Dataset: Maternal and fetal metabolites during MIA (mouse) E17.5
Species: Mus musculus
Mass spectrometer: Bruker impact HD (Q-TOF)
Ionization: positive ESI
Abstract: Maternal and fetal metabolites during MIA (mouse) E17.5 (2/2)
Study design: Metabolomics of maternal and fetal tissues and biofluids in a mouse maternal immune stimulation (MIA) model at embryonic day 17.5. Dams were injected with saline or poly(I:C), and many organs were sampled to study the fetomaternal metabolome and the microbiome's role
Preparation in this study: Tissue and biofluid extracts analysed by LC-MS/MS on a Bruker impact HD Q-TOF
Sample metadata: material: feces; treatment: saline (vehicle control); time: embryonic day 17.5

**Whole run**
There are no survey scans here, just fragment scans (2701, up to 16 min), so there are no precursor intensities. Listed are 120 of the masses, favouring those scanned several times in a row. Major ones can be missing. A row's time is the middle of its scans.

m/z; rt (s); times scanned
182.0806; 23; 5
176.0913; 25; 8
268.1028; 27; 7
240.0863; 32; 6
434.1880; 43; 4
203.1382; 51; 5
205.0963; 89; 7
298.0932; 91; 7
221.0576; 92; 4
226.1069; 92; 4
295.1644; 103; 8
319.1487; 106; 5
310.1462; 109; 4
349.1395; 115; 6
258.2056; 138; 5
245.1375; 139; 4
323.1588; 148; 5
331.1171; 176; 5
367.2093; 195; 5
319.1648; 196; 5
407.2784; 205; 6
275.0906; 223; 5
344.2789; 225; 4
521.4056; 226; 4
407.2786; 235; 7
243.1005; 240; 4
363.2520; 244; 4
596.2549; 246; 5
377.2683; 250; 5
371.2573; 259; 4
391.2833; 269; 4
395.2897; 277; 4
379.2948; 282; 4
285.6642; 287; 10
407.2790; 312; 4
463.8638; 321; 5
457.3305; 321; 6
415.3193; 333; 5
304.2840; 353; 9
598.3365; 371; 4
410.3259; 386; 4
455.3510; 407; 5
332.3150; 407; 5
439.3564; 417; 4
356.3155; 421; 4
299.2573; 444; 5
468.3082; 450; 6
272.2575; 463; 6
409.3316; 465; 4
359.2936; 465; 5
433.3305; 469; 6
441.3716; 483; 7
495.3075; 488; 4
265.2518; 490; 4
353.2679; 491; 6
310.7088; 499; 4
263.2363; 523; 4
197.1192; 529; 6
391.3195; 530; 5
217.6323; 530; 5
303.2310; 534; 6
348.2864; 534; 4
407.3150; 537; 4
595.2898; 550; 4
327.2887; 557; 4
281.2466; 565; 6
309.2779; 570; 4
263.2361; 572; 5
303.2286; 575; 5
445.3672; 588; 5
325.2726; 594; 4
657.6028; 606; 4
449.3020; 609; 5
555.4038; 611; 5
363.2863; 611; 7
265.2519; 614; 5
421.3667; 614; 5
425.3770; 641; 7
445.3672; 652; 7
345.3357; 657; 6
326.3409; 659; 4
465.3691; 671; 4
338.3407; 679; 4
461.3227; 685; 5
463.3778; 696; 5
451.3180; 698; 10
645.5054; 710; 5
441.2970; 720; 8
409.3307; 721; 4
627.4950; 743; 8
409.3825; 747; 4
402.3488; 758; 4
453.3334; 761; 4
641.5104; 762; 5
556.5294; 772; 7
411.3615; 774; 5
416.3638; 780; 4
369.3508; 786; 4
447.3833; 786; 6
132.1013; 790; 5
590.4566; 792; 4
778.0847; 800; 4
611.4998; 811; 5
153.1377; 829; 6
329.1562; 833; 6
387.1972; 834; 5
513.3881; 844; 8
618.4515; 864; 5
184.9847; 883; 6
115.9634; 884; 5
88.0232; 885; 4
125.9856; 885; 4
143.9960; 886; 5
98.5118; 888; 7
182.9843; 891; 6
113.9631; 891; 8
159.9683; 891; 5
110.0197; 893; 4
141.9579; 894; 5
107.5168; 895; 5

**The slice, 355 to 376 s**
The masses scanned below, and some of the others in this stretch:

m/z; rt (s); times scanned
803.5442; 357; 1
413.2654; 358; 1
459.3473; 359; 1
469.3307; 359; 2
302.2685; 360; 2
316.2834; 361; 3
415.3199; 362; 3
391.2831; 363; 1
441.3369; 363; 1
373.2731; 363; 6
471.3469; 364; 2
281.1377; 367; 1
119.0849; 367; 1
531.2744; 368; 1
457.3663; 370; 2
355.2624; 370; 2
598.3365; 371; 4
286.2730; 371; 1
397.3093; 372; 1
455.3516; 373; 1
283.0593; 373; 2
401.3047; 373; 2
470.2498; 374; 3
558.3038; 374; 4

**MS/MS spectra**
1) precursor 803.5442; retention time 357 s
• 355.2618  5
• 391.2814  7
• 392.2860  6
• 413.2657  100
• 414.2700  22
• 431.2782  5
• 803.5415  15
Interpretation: Ion formula C48H76NaO8+; adduct and structure open. Confidence 1.00. Class: Steroids and steroid derivatives.
Peak formulas, by exact mass: 355.2618 C24H35O2+; 431.2782 C26H39O5+; 803.5415 C48H76NaO8+ (precursor)

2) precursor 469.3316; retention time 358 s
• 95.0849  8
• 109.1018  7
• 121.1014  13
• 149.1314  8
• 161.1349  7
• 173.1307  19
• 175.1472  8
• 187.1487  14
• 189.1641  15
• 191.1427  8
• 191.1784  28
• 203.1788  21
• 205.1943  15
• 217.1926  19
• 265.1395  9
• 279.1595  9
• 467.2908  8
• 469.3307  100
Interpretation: Tentative composition C30H45O4+. Confidence 0.87.
Peak formulas, by exact mass: 95.0849 C7H11+; 121.1014 C9H13+; 149.1314 C11H17+; 173.1307 C13H17+; 175.1472 C13H19+; 189.1641 C14H21+; 191.1427 C13H19O+; 191.1784 C14H23+; 203.1788 C15H23+; 205.1943 C15H25+; 217.1926 C16H25+; 279.1595 C16H23O4+; 469.3307 C30H45O4+ (precursor)

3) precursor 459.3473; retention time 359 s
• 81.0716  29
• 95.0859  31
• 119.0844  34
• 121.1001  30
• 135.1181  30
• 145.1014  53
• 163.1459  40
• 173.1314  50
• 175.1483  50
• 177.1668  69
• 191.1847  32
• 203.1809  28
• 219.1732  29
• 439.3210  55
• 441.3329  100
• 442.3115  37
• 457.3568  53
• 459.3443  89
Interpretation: Ion formula C29H47O4+; adduct and structure open.

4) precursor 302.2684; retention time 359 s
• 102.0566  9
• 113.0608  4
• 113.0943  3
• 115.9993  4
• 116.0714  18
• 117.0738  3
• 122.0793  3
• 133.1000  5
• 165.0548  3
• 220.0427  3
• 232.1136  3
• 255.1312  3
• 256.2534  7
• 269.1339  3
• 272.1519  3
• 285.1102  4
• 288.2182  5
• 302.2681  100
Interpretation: Tentative composition C17H36NO3+.

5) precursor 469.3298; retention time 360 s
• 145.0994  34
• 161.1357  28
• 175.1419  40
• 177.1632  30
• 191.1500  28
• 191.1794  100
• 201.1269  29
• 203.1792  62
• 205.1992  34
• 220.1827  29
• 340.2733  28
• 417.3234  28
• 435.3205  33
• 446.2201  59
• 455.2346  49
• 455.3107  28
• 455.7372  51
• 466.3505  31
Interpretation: No formula scored well. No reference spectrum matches.

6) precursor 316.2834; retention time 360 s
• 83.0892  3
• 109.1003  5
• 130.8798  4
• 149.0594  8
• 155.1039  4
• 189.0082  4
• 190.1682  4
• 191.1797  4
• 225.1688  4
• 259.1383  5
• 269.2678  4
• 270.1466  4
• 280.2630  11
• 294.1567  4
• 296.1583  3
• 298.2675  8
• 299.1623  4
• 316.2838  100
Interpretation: Tentative composition C18H38NO3+.

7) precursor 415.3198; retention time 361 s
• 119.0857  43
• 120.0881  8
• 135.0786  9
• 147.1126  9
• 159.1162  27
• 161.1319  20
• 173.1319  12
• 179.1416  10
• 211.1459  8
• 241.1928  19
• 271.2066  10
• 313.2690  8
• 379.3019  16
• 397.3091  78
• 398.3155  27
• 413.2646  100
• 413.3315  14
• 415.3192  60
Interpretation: Ion formula C27H43O3+; adduct and structure open. Confidence 0.98.
Peak formulas, by exact mass: 119.0857 C9H11+; 159.1162 C12H15+; 161.1319 C12H17+; 173.1319 C13H17+; 179.1416 C12H19O+; 211.1459 C16H19+; 241.1928 C18H25+; 397.3091 C27H41O2+; 398.3155 C27H42O2+•; 415.3192 C27H43O3+ (precursor)

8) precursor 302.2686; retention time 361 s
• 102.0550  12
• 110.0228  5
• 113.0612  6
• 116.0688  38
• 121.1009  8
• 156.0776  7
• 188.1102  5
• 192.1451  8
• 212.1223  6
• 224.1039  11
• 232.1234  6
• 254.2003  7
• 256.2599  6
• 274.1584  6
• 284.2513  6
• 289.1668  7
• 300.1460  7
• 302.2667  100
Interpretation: Tentative composition C17H36NO3+.

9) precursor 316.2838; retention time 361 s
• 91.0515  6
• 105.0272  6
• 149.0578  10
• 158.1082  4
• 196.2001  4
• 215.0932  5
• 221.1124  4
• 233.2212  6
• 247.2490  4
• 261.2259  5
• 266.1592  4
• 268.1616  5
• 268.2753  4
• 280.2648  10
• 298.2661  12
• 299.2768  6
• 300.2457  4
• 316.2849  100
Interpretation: Tentative composition C18H38NO3+.

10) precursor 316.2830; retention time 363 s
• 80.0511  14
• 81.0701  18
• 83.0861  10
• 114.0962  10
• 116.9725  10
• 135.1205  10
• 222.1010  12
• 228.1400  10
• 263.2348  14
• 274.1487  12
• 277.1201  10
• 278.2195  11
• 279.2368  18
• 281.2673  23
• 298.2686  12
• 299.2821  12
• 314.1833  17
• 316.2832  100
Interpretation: Tentative composition C18H38NO3+.

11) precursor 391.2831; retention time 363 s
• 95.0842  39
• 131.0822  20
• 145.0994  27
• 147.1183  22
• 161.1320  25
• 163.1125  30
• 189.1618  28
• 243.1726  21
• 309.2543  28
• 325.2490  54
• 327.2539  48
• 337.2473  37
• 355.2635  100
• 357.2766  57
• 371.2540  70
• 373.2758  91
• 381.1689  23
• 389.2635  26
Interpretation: Ion C24H39O4+, likely [M+H]+ of C24H38O4; structure open.

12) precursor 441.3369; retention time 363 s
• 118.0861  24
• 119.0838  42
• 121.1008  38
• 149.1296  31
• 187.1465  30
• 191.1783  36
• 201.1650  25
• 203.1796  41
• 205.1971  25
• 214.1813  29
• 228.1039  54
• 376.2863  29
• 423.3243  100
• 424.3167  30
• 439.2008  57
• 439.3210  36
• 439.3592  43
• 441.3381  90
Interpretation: Losses from the precursor: H2O to 423.3243. Fragments with one fitting formula: 121.1008 C9H13+, 118.0861 C5H12NO2+. No formula scored well. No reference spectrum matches.

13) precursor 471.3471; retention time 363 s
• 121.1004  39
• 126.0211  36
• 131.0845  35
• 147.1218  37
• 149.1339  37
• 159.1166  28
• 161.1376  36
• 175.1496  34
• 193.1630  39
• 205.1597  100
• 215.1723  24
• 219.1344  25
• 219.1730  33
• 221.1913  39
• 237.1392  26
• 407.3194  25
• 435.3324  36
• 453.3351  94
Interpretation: Losses from the precursor: H2O to 453.3351. Fragments with one fitting formula: 159.1166 C12H15+, 131.0845 C10H11+, 121.1004 C9H13+. No formula scored well. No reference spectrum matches.

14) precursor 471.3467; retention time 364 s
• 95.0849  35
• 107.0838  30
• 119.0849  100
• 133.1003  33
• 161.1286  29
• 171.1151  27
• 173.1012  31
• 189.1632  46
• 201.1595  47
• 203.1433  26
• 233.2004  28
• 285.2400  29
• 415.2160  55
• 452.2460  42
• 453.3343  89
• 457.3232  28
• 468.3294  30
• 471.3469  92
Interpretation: Ion formula C30H47O4+; adduct and structure open.

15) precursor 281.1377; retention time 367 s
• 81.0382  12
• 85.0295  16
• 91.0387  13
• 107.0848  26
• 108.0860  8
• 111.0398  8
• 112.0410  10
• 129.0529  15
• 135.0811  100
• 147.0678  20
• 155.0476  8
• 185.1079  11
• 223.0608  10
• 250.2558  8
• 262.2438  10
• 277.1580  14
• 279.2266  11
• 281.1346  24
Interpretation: Ion C15H21O5+, likely [M+H]+ of C15H20O5; structure open.

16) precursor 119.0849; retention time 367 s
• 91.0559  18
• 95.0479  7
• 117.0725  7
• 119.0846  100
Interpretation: Tentative composition C9H11+. Possibly formed in the source.

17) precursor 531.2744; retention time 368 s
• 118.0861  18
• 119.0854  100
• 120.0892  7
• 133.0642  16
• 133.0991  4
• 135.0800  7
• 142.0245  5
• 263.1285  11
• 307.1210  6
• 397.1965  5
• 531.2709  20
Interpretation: Fragments with one fitting formula: 119.0854 C9H11+, 118.0861 C5H12NO2+. No formula scored well. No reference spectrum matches.

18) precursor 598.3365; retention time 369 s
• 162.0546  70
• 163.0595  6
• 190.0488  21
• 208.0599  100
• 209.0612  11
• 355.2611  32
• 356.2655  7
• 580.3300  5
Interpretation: No formula scored well. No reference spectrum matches. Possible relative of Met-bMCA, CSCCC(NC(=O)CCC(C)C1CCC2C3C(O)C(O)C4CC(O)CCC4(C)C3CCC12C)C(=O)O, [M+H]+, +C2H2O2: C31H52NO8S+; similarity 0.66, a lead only.

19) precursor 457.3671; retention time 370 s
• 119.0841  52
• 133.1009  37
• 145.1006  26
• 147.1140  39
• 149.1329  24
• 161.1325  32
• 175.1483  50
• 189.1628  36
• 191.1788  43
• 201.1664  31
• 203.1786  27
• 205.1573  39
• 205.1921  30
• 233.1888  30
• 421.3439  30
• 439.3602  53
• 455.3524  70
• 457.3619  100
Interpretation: Ion C30H49O3+, likely [M+H]+ of C30H48O3; structure open. Confidence 0.84.
Peak formulas, by exact mass: 119.0841 C9H11+; 133.1009 C10H13+; 145.1006 C11H13+; 161.1325 C12H17+; 175.1483 C13H19+; 189.1628 C14H21+; 191.1788 C14H23+; 203.1786 C15H23+; 205.1573 C14H21O+; 233.1888 C16H25O+; 421.3439 C30H45O+; 457.3619 C30H49O3+ (precursor)
Structure candidates for C30H48O3 [M+H]+, most likely first: 6% CC1CCC2(C=O)CCC3(C)C(=CCC4C5(C)CC(O)C(O)C(C)(C)C5CCC43C)C2C1C; 4% C=C(C=O)C1CCC2(C)C(O)CC3(C)C(CCC4C5(C)CCC(O)C(C)(C)C5CCC43C)C12; 90% not listed

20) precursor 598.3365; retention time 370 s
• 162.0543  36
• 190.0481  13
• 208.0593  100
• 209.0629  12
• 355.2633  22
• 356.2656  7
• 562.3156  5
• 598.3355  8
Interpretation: No formula scored well. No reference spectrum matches. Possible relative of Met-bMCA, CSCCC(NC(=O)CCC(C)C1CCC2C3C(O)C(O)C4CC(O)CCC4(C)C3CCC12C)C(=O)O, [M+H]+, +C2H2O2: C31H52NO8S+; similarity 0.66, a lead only.

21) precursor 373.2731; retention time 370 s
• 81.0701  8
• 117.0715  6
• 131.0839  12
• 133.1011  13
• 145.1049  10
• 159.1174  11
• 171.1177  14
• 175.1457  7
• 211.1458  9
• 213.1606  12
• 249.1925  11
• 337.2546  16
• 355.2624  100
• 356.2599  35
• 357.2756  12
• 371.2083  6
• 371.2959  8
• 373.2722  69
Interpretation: Ion formula C24H37O3+; adduct and structure open. Confidence 0.99. Class: Steroids and steroid derivatives.
Peak formulas, by exact mass: 81.0701 C6H9+; 131.0839 C10H11+; 133.1011 C10H13+; 211.1458 C16H19+; 355.2624 C24H35O2+; 373.2722 C24H37O3+ (precursor)

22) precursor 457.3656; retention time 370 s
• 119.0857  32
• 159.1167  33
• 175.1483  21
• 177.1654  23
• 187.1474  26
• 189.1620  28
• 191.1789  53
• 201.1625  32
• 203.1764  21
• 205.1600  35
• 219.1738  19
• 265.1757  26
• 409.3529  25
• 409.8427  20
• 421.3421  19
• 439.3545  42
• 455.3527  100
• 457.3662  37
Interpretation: Ion C30H49O3+, likely [M+H]+ of C30H48O3; structure open. Confidence 0.92.
Peak formulas, by exact mass: 119.0857 C9H11+; 159.1167 C12H15+; 175.1483 C13H19+; 187.1474 C14H19+; 189.1620 C14H21+; 191.1789 C14H23+; 201.1625 C15H21+; 219.1738 C15H23O+; 421.3421 C30H45O+; 439.3545 C30H47O2+; 457.3662 C30H49O3+ (precursor)

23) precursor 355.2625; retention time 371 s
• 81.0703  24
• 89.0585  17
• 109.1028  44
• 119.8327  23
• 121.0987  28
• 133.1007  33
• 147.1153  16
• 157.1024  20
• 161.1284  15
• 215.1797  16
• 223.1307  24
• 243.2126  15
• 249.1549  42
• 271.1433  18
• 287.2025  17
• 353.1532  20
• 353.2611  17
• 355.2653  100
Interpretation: Fragments with one fitting formula: 133.1007 C10H13+, 89.0585 C4H9O2+, 81.0703 C6H9+. Often a marker: 89.0585 (polyethylene glycol unit); isomers are possible. No formula scored well. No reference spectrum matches.

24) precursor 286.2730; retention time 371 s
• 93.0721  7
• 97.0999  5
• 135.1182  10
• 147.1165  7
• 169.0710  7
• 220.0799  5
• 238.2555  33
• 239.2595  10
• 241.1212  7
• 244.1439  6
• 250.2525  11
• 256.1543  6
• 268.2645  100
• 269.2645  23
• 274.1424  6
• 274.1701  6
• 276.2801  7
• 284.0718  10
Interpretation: Ion C17H36NO2+, likely [M+H]+ of C17H35NO2; structure open.

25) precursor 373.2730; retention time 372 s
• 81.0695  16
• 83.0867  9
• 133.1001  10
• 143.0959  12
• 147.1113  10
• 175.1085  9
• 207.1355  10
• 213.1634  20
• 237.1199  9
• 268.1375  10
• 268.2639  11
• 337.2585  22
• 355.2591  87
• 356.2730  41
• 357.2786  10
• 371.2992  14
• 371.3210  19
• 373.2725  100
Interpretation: Ion formula C24H37O3+; adduct and structure open.

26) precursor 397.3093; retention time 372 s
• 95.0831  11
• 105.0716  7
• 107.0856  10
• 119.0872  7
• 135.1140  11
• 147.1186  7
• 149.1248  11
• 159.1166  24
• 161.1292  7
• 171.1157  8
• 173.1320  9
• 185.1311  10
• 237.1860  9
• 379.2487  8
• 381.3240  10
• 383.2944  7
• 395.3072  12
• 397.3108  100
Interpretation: Tentative composition C27H41O2+.

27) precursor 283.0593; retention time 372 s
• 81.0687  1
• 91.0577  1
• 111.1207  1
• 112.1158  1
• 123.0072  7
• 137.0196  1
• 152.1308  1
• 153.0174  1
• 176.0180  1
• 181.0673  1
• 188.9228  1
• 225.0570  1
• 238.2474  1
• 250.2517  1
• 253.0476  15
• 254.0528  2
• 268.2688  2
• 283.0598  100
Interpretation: Ion C16H11O5+, likely [M+H]+ of C16H10O5; structure open. Confidence 0.83.
Peak formulas, by exact mass: 153.0174 C7H5O4+; 253.0476 C15H9O4+; 283.0598 C16H11O5+ (precursor)

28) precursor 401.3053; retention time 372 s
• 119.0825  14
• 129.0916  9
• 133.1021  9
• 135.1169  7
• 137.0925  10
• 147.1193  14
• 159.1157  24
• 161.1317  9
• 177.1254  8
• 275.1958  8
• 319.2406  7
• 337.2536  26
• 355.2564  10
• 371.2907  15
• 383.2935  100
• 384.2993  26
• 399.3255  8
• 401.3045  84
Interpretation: Tentatively CCOC(=O)CCC(C)C1CCC2C3C(O)C(O)C4CC(O)CCC4(C)C3CCC12C or a related isomer (C26H44O5, [M+H-2H2O]+). Confidence 0.51. Class: Steroids and steroid derivatives.
Peak formulas, by exact mass: 129.0916 C7H13O2+; 135.1169 C10H15+; 159.1157 C12H15+; 161.1317 C12H17+; 177.1254 C12H17O+; 319.2406 C24H31+; 371.2907 C25H39O2+; 383.2935 C26H39O2+; 401.3045 C26H41O3+ (precursor)
Structure candidates for C26H44O5 [M+H-2H2O]+, most likely first: 40% CCOC(=O)CCC(C)C1CCC2C3C(O)C(O)C4CC(O)CCC4(C)C3CCC12C; 60% not listed

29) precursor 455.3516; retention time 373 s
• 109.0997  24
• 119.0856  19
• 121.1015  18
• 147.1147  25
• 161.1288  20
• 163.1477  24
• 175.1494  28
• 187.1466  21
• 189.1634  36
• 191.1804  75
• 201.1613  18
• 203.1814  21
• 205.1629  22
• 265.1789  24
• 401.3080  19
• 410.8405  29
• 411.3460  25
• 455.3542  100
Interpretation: Fragments with one fitting formula: 163.1477 C12H19+, 121.1015 C9H13+, 119.0856 C9H11+. No formula scored well. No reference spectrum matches.

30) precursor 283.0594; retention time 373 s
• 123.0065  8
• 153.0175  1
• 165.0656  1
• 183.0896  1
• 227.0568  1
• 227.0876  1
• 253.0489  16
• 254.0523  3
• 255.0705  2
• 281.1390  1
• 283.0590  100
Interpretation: Tentative composition C16H11O5+. Confidence 0.85.
Peak formulas, by exact mass: 153.0175 C7H5O4+; 253.0489 C15H9O4+; 283.0590 C16H11O5+ (precursor)
Structure candidates for C16H10O5 [M+H]+, most likely first: 18% O=c1c2c(-c3ccccc3)oc3ccc(c(O)c13)OCO2; 16% Dehydromaackiain, Oc1ccc2c(c1)OCc1c-2oc2cc3c(cc12)OCO3; 3% 3,9-dihydroxy-8-(3-hydroxyprop-1-ynyl)benzo[c]chromen-6-one, O=c1oc2cc(O)ccc2c2cc(O)c(C#CCO)cc12; 63% not listed

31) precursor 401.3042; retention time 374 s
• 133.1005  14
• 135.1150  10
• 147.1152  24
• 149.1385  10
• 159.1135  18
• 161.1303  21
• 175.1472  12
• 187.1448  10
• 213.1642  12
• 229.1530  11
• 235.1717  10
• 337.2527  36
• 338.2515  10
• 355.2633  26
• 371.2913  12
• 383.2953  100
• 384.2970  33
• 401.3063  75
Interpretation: Tentatively CCOC(=O)CCC(C)C1CCC2C3C(O)C(O)C4CC(O)CCC4(C)C3CCC12C or a related isomer (C26H44O5, [M+H-2H2O]+). Confidence 0.51. Class: Steroids and steroid derivatives.
Peak formulas, by exact mass: 133.1005 C10H13+; 147.1152 C11H15+; 175.1472 C13H19+; 213.1642 C16H21+; 337.2527 C24H33O+; 355.2633 C24H35O2+; 371.2913 C25H39O2+; 383.2953 C26H39O2+; 401.3063 C26H41O3+ (precursor)
Structure candidates for C26H44O5 [M+H-2H2O]+, most likely first: 40% CCOC(=O)CCC(C)C1CCC2C3C(O)C(O)C4CC(O)CCC4(C)C3CCC12C; 60% not listed

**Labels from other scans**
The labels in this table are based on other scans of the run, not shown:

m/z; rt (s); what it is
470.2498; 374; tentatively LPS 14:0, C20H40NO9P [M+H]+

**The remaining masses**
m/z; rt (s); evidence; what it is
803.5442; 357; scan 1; C48H76NaO8+
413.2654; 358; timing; probably [M+Na]+ of the molecule that gives 391.2831 (C24H38O4)
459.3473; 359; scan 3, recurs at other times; probably C29H47O4+ (perhaps background, or a peak's tail)
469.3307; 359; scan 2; tentatively C30H45O4+
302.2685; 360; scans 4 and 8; tentatively C17H36NO3+
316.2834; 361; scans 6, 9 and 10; tentatively C18H38NO3+
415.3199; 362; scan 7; C27H43O3+
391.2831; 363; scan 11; probably C24H38O4 [M+H]+
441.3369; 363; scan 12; no label
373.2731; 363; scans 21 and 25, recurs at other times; C24H37O3+ (perhaps background, or a peak's tail)
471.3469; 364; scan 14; probably C30H47O4+
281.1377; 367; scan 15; probably C15H20O5 [M+H]+
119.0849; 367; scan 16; tentatively C9H11+
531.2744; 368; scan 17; no label
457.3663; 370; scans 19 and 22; probably C30H48O3 [M+H]+
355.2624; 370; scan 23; no label
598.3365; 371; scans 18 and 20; no label
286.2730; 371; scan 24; probably C17H35NO2 [M+H]+
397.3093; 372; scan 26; tentatively C27H41O2+
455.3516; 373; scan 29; no label
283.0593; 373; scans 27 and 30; probably C16H10O5 [M+H]+
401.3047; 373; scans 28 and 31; tentatively CCOC(=O)CCC(C)C1CCC2C3C(O)C(O)C4CC(O)CCC4(C)C3CCC12C or an isomer, C26H44O5 [M+H-2H2O]+
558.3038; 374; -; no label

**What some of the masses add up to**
- At 363 s, 2 masses probably come from one molecule, C24H38O4: 391.2831 [M+H]+ and 413.2654 [M+Na]+.